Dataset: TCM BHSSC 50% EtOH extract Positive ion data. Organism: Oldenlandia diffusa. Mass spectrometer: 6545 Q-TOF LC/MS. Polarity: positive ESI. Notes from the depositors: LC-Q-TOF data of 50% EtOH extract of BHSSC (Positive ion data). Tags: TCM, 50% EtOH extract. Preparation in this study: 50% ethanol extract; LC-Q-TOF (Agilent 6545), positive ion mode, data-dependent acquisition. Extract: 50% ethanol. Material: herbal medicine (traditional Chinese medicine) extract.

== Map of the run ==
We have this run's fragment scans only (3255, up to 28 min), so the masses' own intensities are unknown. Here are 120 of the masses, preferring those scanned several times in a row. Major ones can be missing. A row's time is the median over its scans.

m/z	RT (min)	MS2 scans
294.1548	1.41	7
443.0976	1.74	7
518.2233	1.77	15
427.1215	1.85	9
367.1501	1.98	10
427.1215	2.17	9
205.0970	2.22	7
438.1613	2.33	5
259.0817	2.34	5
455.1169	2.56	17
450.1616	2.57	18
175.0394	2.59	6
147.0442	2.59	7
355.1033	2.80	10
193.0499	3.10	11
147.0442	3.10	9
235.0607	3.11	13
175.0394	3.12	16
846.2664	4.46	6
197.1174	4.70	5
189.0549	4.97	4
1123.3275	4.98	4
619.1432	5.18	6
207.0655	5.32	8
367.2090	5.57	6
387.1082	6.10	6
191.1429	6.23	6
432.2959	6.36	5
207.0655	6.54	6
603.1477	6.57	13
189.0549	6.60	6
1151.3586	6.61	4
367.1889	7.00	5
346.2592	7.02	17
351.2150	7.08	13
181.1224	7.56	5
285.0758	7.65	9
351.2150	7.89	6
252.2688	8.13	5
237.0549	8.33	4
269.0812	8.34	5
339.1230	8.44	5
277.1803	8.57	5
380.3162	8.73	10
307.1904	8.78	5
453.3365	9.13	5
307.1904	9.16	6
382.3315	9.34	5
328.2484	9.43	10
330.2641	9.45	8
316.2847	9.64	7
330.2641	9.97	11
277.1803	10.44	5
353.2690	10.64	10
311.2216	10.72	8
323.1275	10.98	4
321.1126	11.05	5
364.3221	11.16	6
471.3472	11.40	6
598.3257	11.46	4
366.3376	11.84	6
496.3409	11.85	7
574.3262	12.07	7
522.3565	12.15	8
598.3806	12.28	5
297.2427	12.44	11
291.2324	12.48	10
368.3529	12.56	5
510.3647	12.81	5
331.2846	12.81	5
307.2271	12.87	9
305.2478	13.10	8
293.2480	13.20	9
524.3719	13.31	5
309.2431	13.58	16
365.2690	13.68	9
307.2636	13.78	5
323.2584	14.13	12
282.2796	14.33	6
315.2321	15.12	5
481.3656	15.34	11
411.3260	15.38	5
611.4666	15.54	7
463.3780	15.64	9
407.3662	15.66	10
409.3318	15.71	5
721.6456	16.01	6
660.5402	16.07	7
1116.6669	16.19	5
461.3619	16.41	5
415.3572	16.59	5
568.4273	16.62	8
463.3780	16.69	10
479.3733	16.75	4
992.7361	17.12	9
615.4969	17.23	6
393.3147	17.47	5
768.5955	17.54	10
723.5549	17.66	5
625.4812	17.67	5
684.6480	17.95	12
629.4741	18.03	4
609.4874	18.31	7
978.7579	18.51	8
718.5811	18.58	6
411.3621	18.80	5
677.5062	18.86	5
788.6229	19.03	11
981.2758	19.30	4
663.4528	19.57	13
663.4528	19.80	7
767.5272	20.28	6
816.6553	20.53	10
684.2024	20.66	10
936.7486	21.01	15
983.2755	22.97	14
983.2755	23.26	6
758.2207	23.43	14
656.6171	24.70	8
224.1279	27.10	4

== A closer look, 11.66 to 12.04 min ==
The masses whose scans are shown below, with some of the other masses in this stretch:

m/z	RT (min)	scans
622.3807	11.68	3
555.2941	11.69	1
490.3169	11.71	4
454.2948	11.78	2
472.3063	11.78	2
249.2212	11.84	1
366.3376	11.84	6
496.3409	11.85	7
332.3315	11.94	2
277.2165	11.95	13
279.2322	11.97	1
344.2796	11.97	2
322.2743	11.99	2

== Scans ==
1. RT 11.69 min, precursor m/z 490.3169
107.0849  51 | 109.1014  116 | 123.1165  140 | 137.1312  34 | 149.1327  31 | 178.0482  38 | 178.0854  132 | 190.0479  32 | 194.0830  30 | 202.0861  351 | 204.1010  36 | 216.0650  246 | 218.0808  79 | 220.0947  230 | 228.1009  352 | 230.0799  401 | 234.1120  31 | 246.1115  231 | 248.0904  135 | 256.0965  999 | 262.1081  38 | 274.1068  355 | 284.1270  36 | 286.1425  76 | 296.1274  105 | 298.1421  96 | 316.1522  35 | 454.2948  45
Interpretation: [M+H]+ of C28H43NO6; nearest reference CCC(C)CC(C)C=C(C)C1OC(c2c(O)c(C3(O)CCC(=O)CC3O)cn(C)c2=O)CCC1C, or a close isomer. Compound class: Lipids and lipid-like molecules > Prenol lipids.

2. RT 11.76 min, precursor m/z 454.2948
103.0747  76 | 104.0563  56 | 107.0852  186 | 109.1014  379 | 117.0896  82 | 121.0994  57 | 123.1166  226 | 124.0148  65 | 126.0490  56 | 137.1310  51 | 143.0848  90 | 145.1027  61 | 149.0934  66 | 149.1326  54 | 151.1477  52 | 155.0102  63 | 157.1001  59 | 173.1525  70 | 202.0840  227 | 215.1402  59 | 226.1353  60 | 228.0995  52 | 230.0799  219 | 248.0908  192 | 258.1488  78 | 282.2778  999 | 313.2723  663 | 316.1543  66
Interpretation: Comes out with scan 1, and together they fit one molecule, C28H43NO6, as [M+H]+ there and [M+H-2H2O]+ here. So this ion is probably C28H40NO4+.

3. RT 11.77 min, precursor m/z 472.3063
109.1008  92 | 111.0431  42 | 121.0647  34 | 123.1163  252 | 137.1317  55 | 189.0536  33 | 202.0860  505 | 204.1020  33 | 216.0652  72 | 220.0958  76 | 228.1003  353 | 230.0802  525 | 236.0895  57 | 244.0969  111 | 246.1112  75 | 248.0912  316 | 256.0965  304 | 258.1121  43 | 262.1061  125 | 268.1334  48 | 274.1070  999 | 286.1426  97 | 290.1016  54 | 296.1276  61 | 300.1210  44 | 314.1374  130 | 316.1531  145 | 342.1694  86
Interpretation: Appears at about the same time as scan 1, and the two masses fit one molecule, C28H43NO6, as [M+H]+ there and [M+H-H2O]+ here. From this scan alone: [M+H]+ of C28H41NO5; a weak lead is 4,6'-anhydrooxysporidinone, CCC(C)CC(C)C=C(C)C1OC(c2c3c(cn(C)c2=O)C2(O)CCC(=O)CC2O3)CCC1C or something close to it. (p = 0.50).
Chance of each structure:
  4,6'-anhydrooxysporidinone, CCC(C)CC(C)C=C(C)C1OC(c2c3c(cn(C)c2=O)C2(O)CCC(=O)CC2O3)CCC1C as [M+H]+ (0.23)
  Oxysporidinone, CCC(C)CC(C)C=C(C)C1OC(c2c(O)c(C3(O)CCC(=O)CC3O)cn(C)c2=O)CCC1C as [M+H-H2O]+ (0.15)
  something else (0.62)

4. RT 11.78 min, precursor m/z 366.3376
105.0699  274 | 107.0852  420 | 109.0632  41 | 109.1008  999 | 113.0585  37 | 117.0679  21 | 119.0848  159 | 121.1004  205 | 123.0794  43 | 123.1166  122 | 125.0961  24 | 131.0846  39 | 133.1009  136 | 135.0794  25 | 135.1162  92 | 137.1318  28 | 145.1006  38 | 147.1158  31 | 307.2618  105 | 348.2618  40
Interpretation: Best ion formula, uncertain: C23H44NO2+. (p = 0.67)

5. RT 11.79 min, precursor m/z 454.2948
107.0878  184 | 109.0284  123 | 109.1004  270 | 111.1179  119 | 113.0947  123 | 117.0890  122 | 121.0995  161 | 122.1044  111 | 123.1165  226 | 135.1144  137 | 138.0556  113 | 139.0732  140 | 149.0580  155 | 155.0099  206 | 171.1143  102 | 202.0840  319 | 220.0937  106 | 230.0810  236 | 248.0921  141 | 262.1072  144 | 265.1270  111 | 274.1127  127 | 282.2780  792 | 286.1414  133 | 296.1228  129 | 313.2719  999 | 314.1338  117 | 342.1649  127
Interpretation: Elutes with scan 1, and the two masses fit one molecule, C28H43NO6, as [M+H]+ there and [M+H-2H2O]+ here. From this scan alone: Fragments are those of a lysophosphatidylethanolamine. Mass fits LPE 16:0, C21H44NO7P, as [M+H]+. Branching and the place of the chain on the backbone are not determined.

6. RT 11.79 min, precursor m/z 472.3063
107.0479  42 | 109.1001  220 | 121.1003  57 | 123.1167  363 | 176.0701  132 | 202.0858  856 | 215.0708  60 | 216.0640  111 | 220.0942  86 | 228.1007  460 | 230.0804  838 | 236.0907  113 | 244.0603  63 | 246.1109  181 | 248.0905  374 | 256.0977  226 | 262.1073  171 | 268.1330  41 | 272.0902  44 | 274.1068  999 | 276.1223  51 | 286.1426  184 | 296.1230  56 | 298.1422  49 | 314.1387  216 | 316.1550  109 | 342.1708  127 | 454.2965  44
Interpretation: Elutes with scan 1, and together they fit one molecule, C28H43NO6, as [M+H]+ there and [M+H-H2O]+ here. That would make the ion C28H42NO5+.

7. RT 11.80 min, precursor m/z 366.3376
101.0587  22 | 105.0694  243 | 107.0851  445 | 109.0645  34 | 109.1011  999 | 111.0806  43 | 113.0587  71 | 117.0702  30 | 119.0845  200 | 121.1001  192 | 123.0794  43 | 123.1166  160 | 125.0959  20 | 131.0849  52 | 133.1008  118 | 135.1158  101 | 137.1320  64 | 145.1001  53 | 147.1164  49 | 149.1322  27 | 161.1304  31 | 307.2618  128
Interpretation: Best ion formula, uncertain: C23H44NO2+. (p = 0.67)

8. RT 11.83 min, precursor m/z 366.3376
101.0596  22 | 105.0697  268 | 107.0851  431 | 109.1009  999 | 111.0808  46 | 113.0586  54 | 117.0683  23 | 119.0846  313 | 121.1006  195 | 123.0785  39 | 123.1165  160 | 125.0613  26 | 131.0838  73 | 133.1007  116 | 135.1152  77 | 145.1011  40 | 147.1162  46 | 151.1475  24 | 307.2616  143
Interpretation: Best ion formula, uncertain: C23H44NO2+. (p = 0.67)

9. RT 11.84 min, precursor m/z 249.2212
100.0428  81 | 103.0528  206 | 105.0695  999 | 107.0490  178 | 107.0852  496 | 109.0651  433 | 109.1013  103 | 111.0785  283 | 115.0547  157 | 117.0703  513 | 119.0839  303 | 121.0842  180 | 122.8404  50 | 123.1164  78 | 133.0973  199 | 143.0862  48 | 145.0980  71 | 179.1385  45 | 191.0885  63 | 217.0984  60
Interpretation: Likely formula C17H28O ([M+H]+, ion C17H29O+). (p = 0.72).
Chance of each structure for C17H28O [M+H]+:
  2-[(2E)-deca-2,9-dienyl]-3-[(E)-pent-2-enyl]oxirane, C=CCCCCCC=CCC1OC1CC=CCC (0.12)
  CC(CCCCCCOC(C)(C)C)=C1C=CC=C1 (0.05)
  something else (0.83)

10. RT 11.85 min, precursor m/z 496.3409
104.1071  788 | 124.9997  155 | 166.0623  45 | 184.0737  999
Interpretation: Assigned ions: 184.0737 C5H15NO4P+, 104.1071 C5H14NO+. lysophosphatidylcholine; LPC 16:0; C24H50NO7P; [M+H]+.

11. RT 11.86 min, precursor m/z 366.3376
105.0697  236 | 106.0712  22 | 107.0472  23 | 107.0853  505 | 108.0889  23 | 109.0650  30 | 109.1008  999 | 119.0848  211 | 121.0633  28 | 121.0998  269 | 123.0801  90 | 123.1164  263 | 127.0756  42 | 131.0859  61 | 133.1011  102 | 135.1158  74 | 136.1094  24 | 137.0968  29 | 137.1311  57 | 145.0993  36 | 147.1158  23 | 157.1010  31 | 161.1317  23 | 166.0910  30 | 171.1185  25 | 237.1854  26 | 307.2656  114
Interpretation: Peaks explained: 123.1164 C9H15+, 109.1008 C8H13+, 107.0853 C8H11+, 105.0697 C8H9+. Best ion formula, uncertain: C23H44NO2+. (p = 0.67)

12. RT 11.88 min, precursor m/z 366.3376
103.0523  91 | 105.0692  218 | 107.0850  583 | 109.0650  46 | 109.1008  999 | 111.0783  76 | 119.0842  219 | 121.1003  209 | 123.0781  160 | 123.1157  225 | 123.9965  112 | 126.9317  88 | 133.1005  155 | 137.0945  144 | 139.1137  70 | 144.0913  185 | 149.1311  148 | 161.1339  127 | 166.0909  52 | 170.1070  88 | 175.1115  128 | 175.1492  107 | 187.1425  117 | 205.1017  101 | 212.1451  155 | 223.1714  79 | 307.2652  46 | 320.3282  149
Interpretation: Best ion formula, uncertain: C23H44NO2+. (p = 0.67)

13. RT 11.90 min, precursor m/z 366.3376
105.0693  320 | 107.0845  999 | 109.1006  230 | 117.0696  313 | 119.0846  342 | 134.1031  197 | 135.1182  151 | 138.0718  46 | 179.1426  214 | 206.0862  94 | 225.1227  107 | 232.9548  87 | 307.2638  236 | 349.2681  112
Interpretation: Fragments: 119.0846 C9H11+, 107.0845 C8H11+, 105.0693 C8H9+. Best ion formula, uncertain: C23H44NO2+. (p = 0.88)

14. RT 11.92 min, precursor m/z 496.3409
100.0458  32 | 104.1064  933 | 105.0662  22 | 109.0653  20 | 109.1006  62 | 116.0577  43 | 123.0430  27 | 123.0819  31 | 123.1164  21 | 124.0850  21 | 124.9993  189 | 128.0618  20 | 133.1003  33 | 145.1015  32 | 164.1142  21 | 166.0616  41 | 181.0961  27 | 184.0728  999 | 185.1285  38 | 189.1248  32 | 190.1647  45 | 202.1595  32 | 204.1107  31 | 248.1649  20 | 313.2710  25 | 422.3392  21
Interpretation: Fragment formulas: 184.0728 C5H15NO4P+, 124.9993 C2H6O4P+, 109.1006 C8H13+, 104.1064 C5H14NO+. LPC 16:0, C24H50NO7P, [M+H]+; lysophosphatidylcholine by its class-specific fragments. Branching and the place of the chain on the backbone are not determined.

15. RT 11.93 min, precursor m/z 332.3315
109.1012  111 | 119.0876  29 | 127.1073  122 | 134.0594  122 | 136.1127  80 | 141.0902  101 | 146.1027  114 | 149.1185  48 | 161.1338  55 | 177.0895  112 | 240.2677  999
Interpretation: Assigned product ions: 240.2677 C16H34N+, 109.1012 C8H13+. [M]+ of C23H42N: Benzyl-dimethyl-tetradecylammonium, CCCCCCCCCCCCCC[N+](C)(C)Cc1ccccc1, or an isomer much like it. (p = 1.00). Likely class: Benzene and substituted derivatives.
Chance of each structure for C23H42N [M]+:
  Benzyl-dimethyl-tetradecylammonium, CCCCCCCCCCCCCC[N+](C)(C)Cc1ccccc1 (0.43)
  something else (0.57)

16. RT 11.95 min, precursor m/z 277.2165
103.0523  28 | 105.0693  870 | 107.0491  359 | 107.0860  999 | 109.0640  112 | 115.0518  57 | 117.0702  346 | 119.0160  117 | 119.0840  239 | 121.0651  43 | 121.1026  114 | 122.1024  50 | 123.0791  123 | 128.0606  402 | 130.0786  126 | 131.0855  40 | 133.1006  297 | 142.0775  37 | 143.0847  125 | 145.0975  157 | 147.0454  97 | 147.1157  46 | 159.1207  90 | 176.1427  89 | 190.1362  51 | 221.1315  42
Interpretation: Ion formula C18H29O2+; adduct and structure open. (p = 1.00)

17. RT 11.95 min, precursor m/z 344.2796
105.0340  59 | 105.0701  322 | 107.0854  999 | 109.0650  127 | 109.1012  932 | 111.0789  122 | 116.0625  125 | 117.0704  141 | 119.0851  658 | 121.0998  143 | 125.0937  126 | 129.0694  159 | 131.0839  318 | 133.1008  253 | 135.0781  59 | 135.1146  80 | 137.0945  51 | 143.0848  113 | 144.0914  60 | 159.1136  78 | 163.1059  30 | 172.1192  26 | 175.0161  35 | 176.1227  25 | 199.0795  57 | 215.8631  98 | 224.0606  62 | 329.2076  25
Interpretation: Ion formula C19H38NO4+; adduct and structure open. (p = 0.97)

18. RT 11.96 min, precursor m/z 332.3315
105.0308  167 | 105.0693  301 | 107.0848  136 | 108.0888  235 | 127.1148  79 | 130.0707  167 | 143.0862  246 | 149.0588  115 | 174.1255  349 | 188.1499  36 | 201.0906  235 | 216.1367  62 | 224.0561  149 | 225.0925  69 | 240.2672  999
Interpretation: Assigned ions: 240.2672 C16H34N+, 107.0848 C8H11+, 105.0693 C8H9+. Ion formula C23H42N+; adduct and structure open.

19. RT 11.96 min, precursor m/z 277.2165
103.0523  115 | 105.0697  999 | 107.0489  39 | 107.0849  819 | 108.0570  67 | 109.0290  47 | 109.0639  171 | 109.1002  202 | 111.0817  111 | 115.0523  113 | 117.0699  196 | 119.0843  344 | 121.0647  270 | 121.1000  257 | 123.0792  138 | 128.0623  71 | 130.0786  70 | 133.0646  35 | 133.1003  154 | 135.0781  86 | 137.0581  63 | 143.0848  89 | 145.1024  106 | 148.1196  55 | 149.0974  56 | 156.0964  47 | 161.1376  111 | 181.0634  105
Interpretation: Ion formula C18H29O2+; adduct and structure open. (p = 1.00) Likely class: Prenol lipids.

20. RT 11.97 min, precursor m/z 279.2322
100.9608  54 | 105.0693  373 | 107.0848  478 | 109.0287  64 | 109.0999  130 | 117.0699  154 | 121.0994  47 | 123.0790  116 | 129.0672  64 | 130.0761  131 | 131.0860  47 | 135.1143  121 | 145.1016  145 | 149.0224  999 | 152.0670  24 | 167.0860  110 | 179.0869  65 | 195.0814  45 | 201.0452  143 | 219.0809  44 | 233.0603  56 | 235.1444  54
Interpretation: Likely formula C18H30O2 ([M+H]+, ion C18H31O2+). Much of the strong signal is not assigned to this ion.

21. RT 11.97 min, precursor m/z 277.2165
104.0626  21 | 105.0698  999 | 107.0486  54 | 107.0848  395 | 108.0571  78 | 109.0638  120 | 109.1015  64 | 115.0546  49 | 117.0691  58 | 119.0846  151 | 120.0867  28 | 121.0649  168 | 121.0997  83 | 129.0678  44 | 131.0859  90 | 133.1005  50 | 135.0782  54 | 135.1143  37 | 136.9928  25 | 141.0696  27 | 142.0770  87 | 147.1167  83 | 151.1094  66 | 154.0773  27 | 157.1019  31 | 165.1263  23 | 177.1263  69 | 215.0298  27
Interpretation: Ion formula C18H29O2+; adduct and structure open. (p = 1.00) Likely class: Prenol lipids.

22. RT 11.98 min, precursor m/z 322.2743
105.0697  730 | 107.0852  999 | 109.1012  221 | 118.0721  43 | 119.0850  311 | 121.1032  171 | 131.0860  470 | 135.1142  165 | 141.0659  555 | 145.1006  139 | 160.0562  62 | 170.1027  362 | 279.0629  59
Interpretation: Ion formula C20H36NO2+; adduct and structure open. (p = 0.99)

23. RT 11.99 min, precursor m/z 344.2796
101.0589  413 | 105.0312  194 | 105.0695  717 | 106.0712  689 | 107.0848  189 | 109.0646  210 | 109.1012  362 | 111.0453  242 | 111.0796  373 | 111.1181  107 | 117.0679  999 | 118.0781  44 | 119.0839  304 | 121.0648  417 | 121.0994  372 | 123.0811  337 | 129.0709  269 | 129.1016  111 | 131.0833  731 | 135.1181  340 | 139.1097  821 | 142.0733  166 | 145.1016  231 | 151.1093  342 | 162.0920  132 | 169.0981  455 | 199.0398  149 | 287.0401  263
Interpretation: Best ion formula, uncertain: C19H38NO4+. Much of the strong signal is not assigned to this ion.

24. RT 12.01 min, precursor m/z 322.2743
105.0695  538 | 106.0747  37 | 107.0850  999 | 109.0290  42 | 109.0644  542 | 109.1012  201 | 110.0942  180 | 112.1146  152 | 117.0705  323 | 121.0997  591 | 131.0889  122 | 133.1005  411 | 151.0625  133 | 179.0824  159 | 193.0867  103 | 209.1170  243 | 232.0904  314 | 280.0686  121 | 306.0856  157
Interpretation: Assigned product ions: 109.1012 C8H13+, 109.0644 C7H9O+, 109.0290 C6H5O2+, 107.0850 C8H11+, 105.0695 C8H9+. Ion formula C20H36NO2+; adduct and structure open. (p = 0.99)

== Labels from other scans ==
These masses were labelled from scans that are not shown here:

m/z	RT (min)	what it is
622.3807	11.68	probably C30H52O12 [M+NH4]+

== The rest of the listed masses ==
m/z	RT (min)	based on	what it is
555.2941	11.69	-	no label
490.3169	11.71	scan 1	tentatively CCC(C)CC(C)C=C(C)C1OC(c2c(O)c(C3(O)CCC(=O)CC3O)cn(C)c2=O)CCC1C or an isomer, C28H43NO6 [M+H]+
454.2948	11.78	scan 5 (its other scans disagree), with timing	LPE 16:0, C21H44NO7P [M+H]+, though it may just be [M+H-H2O]+ of the molecule that gives 472.3063 (tentatively 4,6'-anhydrooxysporidinone or an isomer)
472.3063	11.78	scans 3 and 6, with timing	tentatively 4,6'-anhydrooxysporidinone or an isomer, C28H41NO5 [M+H]+, though it may just be [M+H-H2O]+ of the molecule that gives 490.3169 (C28H43NO6)
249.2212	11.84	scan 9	probably C17H28O [M+H]+
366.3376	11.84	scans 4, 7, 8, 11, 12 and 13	tentatively C23H44NO2+
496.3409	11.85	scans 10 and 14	LPC 16:0, C24H50NO7P [M+H]+
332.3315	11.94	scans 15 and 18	Benzyl-dimethyl-tetradecylammonium or an isomer, C23H42N [M]+, usually a lab contaminant
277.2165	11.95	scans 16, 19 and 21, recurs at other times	C18H29O2+ (perhaps background, or a peak's tail)
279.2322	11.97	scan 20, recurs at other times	probably C18H30O2 [M+H]+ (the spectrum may be mixed) (perhaps background, or a peak's tail)
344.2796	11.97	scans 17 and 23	C19H38NO4+
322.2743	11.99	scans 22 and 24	C20H36NO2+